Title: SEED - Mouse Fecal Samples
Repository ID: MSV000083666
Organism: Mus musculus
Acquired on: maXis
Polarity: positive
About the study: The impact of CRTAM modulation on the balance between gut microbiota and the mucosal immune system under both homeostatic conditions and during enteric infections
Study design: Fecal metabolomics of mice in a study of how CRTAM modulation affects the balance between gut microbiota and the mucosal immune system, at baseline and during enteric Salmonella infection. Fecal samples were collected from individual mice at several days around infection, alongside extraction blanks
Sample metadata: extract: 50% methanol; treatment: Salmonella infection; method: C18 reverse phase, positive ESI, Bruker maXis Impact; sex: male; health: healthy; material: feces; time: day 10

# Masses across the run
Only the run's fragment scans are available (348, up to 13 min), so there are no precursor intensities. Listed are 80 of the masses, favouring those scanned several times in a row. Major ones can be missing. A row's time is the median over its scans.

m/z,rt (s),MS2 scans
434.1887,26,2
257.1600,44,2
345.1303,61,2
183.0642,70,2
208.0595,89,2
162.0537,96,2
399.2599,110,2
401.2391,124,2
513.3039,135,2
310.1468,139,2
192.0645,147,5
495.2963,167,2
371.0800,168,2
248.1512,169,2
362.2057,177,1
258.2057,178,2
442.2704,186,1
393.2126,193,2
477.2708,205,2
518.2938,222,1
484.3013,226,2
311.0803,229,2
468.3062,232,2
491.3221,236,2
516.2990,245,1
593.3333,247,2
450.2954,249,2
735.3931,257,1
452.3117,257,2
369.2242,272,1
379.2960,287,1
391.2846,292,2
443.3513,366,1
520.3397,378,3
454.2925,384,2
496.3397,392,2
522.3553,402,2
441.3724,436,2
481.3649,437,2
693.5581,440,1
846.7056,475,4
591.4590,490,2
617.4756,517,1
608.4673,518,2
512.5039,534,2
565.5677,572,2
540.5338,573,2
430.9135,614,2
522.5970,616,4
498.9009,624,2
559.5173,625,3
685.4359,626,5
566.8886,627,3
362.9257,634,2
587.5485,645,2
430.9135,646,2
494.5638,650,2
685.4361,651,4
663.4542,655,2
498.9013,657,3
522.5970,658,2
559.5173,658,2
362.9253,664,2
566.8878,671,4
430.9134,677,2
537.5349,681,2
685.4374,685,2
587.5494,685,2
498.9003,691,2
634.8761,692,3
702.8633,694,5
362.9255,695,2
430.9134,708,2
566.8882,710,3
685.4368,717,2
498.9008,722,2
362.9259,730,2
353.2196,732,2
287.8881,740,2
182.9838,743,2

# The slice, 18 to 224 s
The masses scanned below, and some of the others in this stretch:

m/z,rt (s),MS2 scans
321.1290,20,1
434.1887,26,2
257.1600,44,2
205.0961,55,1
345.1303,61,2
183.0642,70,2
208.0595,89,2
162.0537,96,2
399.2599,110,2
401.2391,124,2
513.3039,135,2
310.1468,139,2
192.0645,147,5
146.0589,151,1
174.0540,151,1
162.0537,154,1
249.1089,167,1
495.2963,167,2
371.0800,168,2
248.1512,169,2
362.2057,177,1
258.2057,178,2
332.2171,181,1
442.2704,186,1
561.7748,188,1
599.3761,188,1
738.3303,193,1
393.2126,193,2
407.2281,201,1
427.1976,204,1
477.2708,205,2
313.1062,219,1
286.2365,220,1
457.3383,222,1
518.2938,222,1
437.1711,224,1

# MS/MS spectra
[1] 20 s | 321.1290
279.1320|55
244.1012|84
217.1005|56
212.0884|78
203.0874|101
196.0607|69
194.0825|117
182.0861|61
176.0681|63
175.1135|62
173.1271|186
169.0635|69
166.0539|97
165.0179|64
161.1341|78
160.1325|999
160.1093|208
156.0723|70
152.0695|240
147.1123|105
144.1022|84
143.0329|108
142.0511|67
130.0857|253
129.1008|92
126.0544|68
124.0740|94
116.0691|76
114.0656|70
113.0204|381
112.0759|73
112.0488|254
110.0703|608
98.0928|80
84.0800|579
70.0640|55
By mass alone: 160.1325 C8H18NO2+, 130.0857 C6H12NO2+, 126.0544 C6H8NO2+, 116.0691 C5H10NO2+, 112.0488 C4H6N3O+, 84.0800 C5H10N+, 70.0640 C4H8N+. No formula scored well. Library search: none.

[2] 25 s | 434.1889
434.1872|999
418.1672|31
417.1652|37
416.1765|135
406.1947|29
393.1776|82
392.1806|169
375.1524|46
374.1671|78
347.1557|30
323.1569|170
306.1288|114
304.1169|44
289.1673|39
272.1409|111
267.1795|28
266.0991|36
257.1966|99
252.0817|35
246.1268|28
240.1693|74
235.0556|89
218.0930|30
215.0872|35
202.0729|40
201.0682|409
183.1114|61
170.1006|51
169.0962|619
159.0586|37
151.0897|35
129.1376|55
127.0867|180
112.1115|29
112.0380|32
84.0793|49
Likely formula C17H31N5O4S2 ([M+H]+, ion C17H32N5O4S2+). Likely class: Carboxylic acids and derivatives.
Annotated peaks: m/z 84.0793 C5H10N+ | m/z 112.0380 C5H6NO2+ | m/z 112.1115 C7H14N+ | m/z 129.1376 C7H17N2+ | m/z 151.0897 C5H15N2OS+ | m/z 169.0962 C8H13N2O2+ | m/z 183.1114 C9H15N2O2+ | m/z 215.0872 C14H15S+ | m/z 218.0930 C8H16N3O2S+ | m/z 240.1693 C12H22N3O2+ | m/z 267.1795 C13H23N4O2+ | m/z 272.1409 C12H22N3O2S+ | m/z 289.1673 C12H25N4O2S+ | m/z 306.1288 C12H24N3O2S2+ | m/z 416.1765 C17H30N5O3S2+ (loss of H2O) | m/z 434.1872 precursor

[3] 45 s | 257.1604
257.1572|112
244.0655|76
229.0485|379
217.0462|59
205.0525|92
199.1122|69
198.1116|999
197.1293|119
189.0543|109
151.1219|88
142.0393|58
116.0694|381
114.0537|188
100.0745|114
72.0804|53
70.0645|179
Likely formula C11H20N4O3 ([M+H]+, ion C11H21N4O3+).
Structure candidates for C11H20N4O3 [M+H]+, most likely first: NC(N)=NCCCCC(=O)N1CCCC1C(=O)O (in silico) 0.17 | something else 0.83
Annotated peaks: m/z 70.0645 C4H8N+ | m/z 72.0804 C4H10N+ | m/z 100.0745 C5H10NO+ | m/z 114.0537 C5H8NO2+ | m/z 116.0694 C5H10NO2+ | m/z 151.1219 C9H15N2+ | m/z 198.1116 C10H16NO3+ (loss of CH5N3) | m/z 257.1572 precursor

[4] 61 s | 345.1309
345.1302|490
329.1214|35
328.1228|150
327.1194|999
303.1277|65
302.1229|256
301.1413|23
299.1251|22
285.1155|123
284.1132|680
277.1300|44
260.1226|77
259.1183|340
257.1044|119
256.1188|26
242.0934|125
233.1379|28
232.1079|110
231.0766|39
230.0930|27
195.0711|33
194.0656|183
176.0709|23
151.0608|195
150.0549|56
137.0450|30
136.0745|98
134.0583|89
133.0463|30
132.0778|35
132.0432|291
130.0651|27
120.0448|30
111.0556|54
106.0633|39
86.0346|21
Neutral losses: H2O to 327.1194, HNCO to 302.1229. No formula scored well. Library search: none.

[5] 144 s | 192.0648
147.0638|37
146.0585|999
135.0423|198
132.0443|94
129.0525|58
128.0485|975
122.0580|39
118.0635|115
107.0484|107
[M+H]+ of C10H9NO3, probably (2-oxo-2,3-dihydro-1H-indol-3-yl)acetic acid, O=C(O)CC1C(O)=Nc2ccccc21.
Structure candidates for C10H9NO3 [M+H]+, most likely first: (2-oxo-2,3-dihydro-1H-indol-3-yl)acetic acid, O=C(O)CC1C(O)=Nc2ccccc21 0.87 | something else 0.13
Annotated peaks: m/z 107.0484 C7H7O+ (loss of C3H3NO2) | m/z 118.0635 C8H8N+ (loss of C2H2O3) | m/z 128.0485 C9H6N+ (loss of CH2O2 + H2O) | m/z 132.0443 C8H6NO+ (piece *C1C(O)=Nc2ccccc21) | m/z 135.0423 C8H7O2+ (loss of C2H3NO) | m/z 146.0585 C9H8NO+ (loss of CH2O2)

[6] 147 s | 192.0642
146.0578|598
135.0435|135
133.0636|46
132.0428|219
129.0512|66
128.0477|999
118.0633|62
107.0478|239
[M+H]+ of C10H9NO3, probably (2-oxo-2,3-dihydro-1H-indol-3-yl)acetic acid, O=C(O)CC1C(O)=Nc2ccccc21.
Structure candidates for C10H9NO3 [M+H]+, most likely first: (2-oxo-2,3-dihydro-1H-indol-3-yl)acetic acid, O=C(O)CC1C(O)=Nc2ccccc21 0.86 | something else 0.14
Annotated peaks: m/z 107.0478 C7H7O+ (loss of C3H3NO2) | m/z 118.0633 C8H8N+ (loss of C2H2O3) | m/z 128.0477 C9H6N+ (loss of CH2O2 + H2O) | m/z 132.0428 C8H6NO+ (piece *C1C(O)=Nc2ccccc21) | m/z 133.0636 C9H9O+ (loss of CHNO2) | m/z 135.0435 C8H7O2+ (loss of C2H3NO)

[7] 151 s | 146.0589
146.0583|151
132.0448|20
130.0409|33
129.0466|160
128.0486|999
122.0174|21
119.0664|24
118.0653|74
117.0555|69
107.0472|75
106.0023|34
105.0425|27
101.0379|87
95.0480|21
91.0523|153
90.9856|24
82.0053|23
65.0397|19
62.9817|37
Tentative composition C9H8NO+. A better scan would help confirm this.
Annotated peaks: m/z 101.0379 C8H5+ (loss of CH3NO) | m/z 107.0472 C7H7O+ (loss of C2HN) | m/z 128.0486 C9H6N+ (loss of H2O) | m/z 146.0583 precursor

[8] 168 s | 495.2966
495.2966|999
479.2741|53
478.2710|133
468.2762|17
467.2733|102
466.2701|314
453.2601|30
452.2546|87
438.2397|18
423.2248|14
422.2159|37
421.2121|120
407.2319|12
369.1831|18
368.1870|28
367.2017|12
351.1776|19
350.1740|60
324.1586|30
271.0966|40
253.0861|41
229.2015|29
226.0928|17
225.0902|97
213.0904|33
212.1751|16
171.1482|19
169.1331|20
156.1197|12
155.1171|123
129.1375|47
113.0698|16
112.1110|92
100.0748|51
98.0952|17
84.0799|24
By mass alone: 171.1482 C9H19N2O+, 169.1331 C9H17N2O+, 155.1171 C8H15N2O+, 129.1375 C7H17N2+, 113.0698 C5H9N2O+, 112.1110 C7H14N+, 98.0952 C6H12N+, 84.0799 C5H10N+. No formula scored well. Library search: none.

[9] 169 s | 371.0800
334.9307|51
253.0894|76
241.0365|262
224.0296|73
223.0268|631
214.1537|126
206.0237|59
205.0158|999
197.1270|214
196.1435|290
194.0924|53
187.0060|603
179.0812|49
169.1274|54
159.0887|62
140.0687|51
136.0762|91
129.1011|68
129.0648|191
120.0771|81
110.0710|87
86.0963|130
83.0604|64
By mass alone: 86.0963 C5H12N+, 83.0604 C4H7N2+. No formula scored well. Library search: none.

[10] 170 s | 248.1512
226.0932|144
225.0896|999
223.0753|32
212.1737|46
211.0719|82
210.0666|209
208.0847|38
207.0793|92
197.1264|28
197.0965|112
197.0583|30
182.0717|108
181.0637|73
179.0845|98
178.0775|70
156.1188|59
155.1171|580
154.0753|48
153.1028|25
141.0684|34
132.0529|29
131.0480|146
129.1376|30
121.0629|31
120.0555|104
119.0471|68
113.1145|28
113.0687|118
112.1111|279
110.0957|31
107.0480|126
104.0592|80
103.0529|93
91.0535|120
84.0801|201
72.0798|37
By mass alone: 155.1171 C8H15N2O+, 112.1111 C7H14N+, 84.0801 C5H10N+. No formula scored well. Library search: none.

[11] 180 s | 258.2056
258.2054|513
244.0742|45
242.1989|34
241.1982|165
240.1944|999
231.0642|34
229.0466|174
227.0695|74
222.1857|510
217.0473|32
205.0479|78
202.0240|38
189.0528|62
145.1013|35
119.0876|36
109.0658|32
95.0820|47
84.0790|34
Likely formula C14H27NO3 ([M+H]+, ion C14H28NO3+). A better scan would help confirm this.
Annotated peaks: m/z 240.1944 C14H26NO2+ (loss of H2O) | m/z 258.2054 precursor

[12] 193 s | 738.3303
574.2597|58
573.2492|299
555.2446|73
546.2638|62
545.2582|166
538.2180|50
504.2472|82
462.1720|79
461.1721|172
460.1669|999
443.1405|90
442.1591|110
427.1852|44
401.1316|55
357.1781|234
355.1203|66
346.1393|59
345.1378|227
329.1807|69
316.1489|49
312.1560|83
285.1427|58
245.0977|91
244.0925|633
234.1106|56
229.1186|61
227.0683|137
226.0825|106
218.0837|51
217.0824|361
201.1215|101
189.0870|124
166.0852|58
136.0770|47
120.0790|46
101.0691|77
Likely formula C32H47N7O13 ([M+H]+, ion C32H48N7O13+).
Structure candidates for C32H47N7O13 [M+H]+, most likely first: CCC(C)C(NC(=O)C(CC(=O)O)NC(=O)C(CCC(N)=O)NC(=O)C(CCC(=O)O)NC(=O)C(N)CO)C(=O)NC(Cc1ccccc1)C(=O)O (in silico) 0.13 | something else 0.87
Annotated peaks: m/z 120.0790 C8H10N+ | m/z 166.0852 C9H12NO2+ | m/z 189.0870 C8H9N6+ | m/z 201.1215 C9H17N2O3+ | m/z 217.0824 C9H9N6O+ | m/z 226.0825 C10H8N7+ | m/z 227.0683 C14H11O3+ | m/z 229.1186 C11H13N6+ | m/z 234.1106 C13H16NO3+ | m/z 244.0925 C10H10N7O+ | m/z 427.1852 C23H27N2O6+ | m/z 442.1591 C22H24N3O7+ | m/z 443.1405 C22H23N2O8+ | m/z 460.1669 C22H26N3O8+ | m/z 555.2446 C21H39N4O13+

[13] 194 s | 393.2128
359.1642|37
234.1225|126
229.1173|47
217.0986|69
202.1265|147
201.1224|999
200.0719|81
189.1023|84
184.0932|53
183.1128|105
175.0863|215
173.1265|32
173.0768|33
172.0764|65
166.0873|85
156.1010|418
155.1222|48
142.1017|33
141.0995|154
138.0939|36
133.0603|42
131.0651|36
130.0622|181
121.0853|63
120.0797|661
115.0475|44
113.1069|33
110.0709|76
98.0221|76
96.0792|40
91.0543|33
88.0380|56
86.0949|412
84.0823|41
Likely formula C19H28N4O5 ([M+H]+, ion C19H29N4O5+).
Annotated peaks: m/z 86.0949 C5H12N+ | m/z 88.0380 C3H6NO2+ | m/z 96.0792 C6H10N+ | m/z 98.0221 C4H4NO2+ | m/z 110.0709 C5H8N3+ | m/z 120.0797 C8H10N+ | m/z 133.0603 C4H9N2O3+ | m/z 156.1010 C8H14NO2+ | m/z 201.1224 C9H17N2O3+ | m/z 217.0986 C17H13+ | m/z 229.1173 C10H17N2O4+ | m/z 234.1225 C12H16N3O2+

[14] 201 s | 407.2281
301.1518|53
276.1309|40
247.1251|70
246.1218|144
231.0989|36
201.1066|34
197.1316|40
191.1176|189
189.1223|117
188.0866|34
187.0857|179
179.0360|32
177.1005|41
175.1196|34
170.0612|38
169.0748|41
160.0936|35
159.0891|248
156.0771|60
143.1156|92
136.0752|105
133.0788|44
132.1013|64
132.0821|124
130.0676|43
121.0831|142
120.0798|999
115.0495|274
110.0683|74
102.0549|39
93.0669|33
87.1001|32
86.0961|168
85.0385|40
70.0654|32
[M+H]+ of C20H30N4O5; a weak lead is CC(C)CC(NC(=O)C(Cc1ccccc1)NC(=O)CNC(=O)C(C)N)C(=O)O or something close to it.
Structure candidates for C20H30N4O5 [M+H]+, most likely first: CC(C)CC(NC(=O)C(Cc1ccccc1)NC(=O)CNC(=O)C(C)N)C(=O)O 0.16 | something else 0.84
Annotated peaks: m/z 86.0961 C5H12N+ | m/z 115.0495 C4H7N2O2+ | m/z 120.0798 C8H10N+ | m/z 132.1013 C6H14NO2+ | m/z 136.0752 C8H10NO+ | m/z 169.0748 C11H9N2+ | m/z 177.1005 C10H13N2O+ | m/z 187.0857 C11H11N2O+ | m/z 189.1223 C8H17N2O3+ | m/z 197.1316 C15H17+ | m/z 246.1218 C13H16N3O2+ | m/z 301.1518 C17H21N2O3+

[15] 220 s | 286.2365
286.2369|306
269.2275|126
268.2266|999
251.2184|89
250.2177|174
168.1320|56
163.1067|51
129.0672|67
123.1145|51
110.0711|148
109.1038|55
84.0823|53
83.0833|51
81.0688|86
Ranked ion formulas (unconfirmed): C16H32NO3+, score 0.90. The first would be C16H31NO3 as [M+H]+. Under C16H32NO3+: assigned ions: 268.2266 C16H30NO2+, 81.0688 C6H9+. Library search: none.

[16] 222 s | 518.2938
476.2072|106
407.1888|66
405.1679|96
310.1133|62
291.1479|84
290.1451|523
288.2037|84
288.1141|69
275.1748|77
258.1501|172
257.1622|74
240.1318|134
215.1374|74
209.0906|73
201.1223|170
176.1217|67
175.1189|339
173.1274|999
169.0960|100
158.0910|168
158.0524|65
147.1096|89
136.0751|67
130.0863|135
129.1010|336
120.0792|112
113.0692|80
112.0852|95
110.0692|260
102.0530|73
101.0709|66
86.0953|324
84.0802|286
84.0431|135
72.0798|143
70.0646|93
By mass alone: 136.0751 C8H10NO+, 120.0792 C8H10N+, 113.0692 C5H9N2O+, 112.0852 C5H10N3+, 101.0709 C4H9N2O+, 86.0953 C5H12N+, 84.0802 C5H10N+, 84.0431 C4H6NO+, 72.0798 C4H10N+, 70.0646 C4H8N+. No formula scored well. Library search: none.

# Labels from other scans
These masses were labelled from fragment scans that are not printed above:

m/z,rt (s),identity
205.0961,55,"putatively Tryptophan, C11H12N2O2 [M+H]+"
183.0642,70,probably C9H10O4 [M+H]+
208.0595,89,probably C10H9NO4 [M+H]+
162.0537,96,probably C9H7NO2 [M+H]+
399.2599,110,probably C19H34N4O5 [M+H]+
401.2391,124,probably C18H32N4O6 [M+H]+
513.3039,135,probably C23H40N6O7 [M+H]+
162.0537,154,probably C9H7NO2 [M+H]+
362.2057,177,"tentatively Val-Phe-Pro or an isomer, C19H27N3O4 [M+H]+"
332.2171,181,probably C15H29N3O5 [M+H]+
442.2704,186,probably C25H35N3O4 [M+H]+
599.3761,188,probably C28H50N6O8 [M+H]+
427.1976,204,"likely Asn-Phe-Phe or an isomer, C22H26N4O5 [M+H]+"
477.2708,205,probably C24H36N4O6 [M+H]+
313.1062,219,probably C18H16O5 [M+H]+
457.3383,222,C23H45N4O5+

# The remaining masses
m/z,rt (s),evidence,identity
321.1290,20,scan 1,not assigned
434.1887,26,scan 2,probably C17H31N5O4S2 [M+H]+
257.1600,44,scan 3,probably C11H20N4O3 [M+H]+
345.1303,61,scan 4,not assigned
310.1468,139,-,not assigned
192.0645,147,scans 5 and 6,"likely (2-oxo-2,3-dihydro-1H-indol-3-yl)acetic acid, C10H9NO3 [M+H]+"
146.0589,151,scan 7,tentatively C9H8NO+
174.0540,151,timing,"probably [M+H-H2O]+ of the molecule that gives 192.0645 (likely (2-oxo-2,3-dihydro-1H-indol-3-yl)acetic acid)"
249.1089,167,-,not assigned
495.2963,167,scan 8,not assigned
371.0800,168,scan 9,not assigned
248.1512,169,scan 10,not assigned
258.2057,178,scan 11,probably C14H27NO3 [M+H]+
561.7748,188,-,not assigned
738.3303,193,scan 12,probably C32H47N7O13 [M+H]+
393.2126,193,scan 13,probably C19H28N4O5 [M+H]+
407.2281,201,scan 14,"tentatively CC(C)CC(NC(=O)C(Cc1ccccc1)NC(=O)CNC(=O)C(C)N)C(=O)O or an isomer, C20H30N4O5 [M+H]+"
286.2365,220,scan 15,not assigned
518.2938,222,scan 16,not assigned
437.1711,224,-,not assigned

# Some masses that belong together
- At 147 s, 2 masses probably come from one molecule, likely (2-oxo-2,3-dihydro-1H-indol-3-yl)acetic acid (C10H9NO3): 192.0645 [M+H]+ and 174.0540 [M+H-H2O]+.